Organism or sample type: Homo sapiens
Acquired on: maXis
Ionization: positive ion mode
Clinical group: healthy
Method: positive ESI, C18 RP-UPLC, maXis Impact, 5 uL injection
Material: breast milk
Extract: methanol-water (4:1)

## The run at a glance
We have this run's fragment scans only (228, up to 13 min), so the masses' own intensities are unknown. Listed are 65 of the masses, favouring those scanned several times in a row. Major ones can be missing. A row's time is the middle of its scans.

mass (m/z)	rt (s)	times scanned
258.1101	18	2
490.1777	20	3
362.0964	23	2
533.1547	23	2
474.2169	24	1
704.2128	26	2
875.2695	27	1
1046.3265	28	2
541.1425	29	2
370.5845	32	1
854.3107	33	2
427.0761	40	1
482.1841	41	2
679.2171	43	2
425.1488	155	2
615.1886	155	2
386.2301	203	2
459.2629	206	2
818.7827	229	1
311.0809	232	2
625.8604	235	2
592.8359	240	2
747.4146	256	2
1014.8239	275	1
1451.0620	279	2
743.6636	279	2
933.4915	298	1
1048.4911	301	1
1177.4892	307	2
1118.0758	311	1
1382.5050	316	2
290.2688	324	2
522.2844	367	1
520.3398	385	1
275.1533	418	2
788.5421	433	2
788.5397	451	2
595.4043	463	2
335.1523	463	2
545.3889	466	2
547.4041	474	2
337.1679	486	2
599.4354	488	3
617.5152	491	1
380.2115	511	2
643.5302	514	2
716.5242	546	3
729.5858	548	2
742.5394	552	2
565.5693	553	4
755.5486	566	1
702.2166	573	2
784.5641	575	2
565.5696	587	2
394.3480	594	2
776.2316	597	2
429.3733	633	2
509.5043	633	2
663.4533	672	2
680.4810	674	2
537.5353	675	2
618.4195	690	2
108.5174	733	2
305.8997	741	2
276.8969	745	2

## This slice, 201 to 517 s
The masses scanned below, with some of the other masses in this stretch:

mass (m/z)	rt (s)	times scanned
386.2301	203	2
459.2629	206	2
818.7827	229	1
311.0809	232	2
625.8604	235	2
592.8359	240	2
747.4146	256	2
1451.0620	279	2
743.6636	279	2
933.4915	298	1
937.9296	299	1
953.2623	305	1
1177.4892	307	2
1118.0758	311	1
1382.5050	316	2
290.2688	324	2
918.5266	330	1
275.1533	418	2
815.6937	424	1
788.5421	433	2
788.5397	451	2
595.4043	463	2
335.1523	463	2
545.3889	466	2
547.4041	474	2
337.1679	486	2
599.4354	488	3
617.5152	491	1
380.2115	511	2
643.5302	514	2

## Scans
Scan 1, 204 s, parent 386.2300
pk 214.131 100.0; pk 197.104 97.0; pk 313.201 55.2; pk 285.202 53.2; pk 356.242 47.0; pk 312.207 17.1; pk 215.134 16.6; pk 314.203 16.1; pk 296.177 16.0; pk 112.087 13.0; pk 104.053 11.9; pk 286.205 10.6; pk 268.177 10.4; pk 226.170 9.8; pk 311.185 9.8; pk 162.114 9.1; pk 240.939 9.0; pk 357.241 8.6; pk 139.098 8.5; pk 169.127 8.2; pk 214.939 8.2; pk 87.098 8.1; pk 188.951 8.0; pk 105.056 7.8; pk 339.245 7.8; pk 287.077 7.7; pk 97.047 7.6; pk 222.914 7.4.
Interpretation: Low-mass fragments fit 139.098 C6H11N4+.

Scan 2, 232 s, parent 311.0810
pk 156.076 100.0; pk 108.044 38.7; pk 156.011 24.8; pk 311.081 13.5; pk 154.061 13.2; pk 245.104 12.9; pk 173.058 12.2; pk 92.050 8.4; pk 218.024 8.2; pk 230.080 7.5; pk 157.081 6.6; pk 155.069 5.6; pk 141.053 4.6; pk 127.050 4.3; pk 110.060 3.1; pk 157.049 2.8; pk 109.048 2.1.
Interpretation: Likely Sulfadimethoxine, COc1cc(NS(=O)(=O)c2ccc(N)cc2)nc(OC)n1 (C12H14N4O4S, [M+H]+).
Assigned peaks: m/z 311.081 precursor; m/z 245.104 C12H13N4O2+ (H2O2S lost); m/z 173.058 C9H7N3O+•; m/z 156.076 C6H10N3O2+ (piece *Nc1cc(OC)nc(OC)n1); m/z 156.011 C6H6NO2S+ (piece *S(=O)(=O)c1ccc(N)cc1); m/z 155.069 C8H11O3+ (C4H4N4OS lost); m/z 154.061 C6H8N3O2+ (piece *Nc1cc(OC)nc(OC)n1); m/z 127.050 C5H7N2O2+ (C7H8N2O2S lost); m/z 108.044 C6H6NO+; m/z 92.050 C6H6N+ (piece *c1ccc(N)cc1)
Structure candidates for C12H14N4O4S [M+H]+, most likely first: Sulfadimethoxine, COc1cc(NS(=O)(=O)c2ccc(N)cc2)nc(OC)n1 0.79; sulphamoprine, COc1cc(OC)nc(NS(=O)(=O)c2ccc(N)cc2)n1 0.09; Sulfadoxine, COc1ncnc(NS(=O)(=O)c2ccc(N)cc2)c1OC 0.05; none of these 0.07

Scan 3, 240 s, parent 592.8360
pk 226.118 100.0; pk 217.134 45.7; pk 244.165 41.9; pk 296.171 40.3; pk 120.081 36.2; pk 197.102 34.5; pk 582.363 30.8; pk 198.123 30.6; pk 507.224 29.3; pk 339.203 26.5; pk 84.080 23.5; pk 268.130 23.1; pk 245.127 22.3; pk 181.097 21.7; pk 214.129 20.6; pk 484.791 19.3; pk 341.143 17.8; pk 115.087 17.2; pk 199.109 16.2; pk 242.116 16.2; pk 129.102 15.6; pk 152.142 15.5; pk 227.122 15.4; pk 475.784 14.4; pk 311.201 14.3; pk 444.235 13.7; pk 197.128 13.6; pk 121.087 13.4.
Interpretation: Low-mass fragments fit 120.081 C8H10N+, 115.087 C5H11N2O+, 84.080 C5H10N+.

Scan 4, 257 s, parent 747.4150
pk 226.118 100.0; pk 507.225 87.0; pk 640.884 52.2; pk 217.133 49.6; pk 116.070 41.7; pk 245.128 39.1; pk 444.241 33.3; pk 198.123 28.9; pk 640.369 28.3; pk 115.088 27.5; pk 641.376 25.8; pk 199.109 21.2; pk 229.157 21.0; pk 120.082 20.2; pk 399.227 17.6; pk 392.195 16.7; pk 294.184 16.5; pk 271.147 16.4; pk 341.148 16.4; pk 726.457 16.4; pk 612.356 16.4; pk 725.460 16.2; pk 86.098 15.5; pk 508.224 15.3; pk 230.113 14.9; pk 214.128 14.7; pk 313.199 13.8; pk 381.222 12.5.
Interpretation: Low-mass fragments fit 116.070 C5H10NO2+.

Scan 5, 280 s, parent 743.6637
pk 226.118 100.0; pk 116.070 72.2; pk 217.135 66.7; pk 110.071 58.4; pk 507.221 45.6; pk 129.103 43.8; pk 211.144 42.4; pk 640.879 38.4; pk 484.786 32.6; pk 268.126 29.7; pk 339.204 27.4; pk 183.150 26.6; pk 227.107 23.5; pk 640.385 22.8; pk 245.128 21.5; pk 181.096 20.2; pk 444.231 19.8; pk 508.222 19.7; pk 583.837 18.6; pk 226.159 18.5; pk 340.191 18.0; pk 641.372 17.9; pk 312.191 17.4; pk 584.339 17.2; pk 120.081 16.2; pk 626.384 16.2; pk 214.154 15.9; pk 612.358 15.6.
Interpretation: Low-mass fragments fit 129.103 C6H13N2O+, 120.081 C8H10N+, 116.070 C5H10NO2+, 110.071 C5H8N3+.

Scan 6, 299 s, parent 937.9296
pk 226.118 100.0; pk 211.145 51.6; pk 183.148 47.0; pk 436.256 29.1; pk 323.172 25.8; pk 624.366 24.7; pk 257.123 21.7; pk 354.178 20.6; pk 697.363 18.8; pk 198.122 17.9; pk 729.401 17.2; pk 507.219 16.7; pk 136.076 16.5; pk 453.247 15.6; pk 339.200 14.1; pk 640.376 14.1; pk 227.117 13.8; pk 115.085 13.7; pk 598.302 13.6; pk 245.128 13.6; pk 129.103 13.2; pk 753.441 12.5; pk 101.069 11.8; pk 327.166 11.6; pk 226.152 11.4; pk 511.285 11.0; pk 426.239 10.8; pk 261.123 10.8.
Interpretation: Low-mass fragments fit 136.076 C8H10NO+.

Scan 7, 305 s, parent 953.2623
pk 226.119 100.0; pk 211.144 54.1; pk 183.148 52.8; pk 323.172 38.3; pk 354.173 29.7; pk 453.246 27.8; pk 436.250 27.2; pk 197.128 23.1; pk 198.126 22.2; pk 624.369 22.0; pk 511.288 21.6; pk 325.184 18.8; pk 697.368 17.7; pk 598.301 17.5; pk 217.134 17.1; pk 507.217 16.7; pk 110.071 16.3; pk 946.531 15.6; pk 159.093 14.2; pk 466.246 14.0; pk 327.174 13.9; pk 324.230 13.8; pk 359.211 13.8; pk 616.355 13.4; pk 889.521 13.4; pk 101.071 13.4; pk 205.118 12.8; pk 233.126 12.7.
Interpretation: Low-mass fragments fit 110.071 C5H8N3+, 101.071 C4H9N2O+.

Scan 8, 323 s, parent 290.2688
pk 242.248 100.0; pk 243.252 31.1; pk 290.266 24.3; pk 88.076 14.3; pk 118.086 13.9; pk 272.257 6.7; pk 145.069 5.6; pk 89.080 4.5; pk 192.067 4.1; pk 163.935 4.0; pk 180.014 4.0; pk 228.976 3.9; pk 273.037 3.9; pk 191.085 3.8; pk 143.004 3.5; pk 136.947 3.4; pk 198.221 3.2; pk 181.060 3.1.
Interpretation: Best ion formula, uncertain: C16H36NO3+.
Assigned peaks: m/z 290.266 precursor; m/z 242.248 C15H32NO+ (CH4O2 lost); m/z 118.086 C5H12NO2+ (C11H24O lost); m/z 88.076 C4H10NO+
Structure candidates for C16H36NO3 [M]+, most likely first: dodecyl-hydroxy-bis(2-hydroxyethyl)azanium, CCCCCCCCCCCC[N+](O)(CCO)CCO 0.43; none of these 0.57

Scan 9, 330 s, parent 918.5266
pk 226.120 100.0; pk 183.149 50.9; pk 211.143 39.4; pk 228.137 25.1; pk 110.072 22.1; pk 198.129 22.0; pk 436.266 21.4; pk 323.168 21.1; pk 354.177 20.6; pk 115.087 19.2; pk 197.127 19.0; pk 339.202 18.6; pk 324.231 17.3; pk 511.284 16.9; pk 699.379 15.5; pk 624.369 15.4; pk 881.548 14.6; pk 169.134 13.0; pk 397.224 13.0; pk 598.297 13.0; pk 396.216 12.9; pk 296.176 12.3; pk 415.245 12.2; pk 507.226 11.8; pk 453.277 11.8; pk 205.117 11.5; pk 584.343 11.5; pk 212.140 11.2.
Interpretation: Low-mass fragments fit 169.134 C9H17N2O+, 115.087 C5H11N2O+.

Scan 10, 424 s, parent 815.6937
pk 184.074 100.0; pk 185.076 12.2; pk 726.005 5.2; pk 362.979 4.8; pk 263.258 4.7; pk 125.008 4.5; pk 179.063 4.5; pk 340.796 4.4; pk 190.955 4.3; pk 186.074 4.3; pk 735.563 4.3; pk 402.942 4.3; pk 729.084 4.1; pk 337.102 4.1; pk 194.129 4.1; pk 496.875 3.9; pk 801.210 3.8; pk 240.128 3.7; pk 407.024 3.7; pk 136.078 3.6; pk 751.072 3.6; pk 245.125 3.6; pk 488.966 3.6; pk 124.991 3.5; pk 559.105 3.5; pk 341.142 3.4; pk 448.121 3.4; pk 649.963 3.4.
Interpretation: Tentatively the lipid SM 42:2;O2 (C47H93N2O6P, [M+H]+). The selected precursor is its M+2 isotope peak.

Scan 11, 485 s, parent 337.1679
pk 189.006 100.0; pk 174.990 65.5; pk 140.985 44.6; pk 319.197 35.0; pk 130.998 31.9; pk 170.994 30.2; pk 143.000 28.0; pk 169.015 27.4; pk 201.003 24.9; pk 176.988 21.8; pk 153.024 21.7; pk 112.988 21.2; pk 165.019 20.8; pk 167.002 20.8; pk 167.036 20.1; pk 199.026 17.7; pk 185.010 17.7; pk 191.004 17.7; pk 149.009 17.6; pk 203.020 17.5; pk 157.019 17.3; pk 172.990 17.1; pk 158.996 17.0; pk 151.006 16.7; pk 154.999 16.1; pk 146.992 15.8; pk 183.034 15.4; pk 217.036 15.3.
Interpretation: Reads as metal adduct ion.

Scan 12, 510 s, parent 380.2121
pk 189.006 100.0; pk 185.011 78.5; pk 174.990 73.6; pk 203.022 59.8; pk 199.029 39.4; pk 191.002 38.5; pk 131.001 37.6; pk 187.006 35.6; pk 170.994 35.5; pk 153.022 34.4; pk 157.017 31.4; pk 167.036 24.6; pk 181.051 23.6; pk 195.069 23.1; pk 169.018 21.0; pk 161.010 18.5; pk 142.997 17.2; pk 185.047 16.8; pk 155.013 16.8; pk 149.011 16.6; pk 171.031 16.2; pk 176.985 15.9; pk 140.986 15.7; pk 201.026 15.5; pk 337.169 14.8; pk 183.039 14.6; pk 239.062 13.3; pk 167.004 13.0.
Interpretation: Reads as metal adduct ion.

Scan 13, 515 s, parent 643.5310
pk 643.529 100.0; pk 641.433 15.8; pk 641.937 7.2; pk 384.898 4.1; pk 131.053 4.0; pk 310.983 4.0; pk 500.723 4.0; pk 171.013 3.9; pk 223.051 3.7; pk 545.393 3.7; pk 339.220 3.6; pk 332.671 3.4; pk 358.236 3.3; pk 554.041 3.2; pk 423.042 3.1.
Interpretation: Best ion formula, uncertain: C41H71O5+. This scan alone may not settle the call.

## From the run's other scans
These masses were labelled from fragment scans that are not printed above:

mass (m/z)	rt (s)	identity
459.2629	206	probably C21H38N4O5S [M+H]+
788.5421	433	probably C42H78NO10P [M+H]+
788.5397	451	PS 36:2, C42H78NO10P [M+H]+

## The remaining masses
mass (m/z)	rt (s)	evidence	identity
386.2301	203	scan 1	unknown
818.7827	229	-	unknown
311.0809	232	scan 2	likely Sulfadimethoxine, C12H14N4O4S [M+H]+, often an added standard
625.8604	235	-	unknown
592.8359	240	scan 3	unknown
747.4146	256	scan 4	unknown
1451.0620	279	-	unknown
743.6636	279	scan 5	unknown
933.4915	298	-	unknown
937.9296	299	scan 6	unknown
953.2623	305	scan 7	unknown
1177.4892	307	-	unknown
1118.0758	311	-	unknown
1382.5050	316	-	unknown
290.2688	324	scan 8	tentatively C16H36NO3+
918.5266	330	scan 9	unknown
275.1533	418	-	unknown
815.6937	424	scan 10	perhaps an isotope peak of C47H94N2O6P+
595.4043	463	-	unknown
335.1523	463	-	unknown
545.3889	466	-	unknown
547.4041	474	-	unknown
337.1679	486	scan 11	probably a metal adduct ion
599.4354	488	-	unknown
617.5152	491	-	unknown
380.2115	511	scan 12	probably a metal adduct ion
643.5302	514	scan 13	tentatively C41H71O5+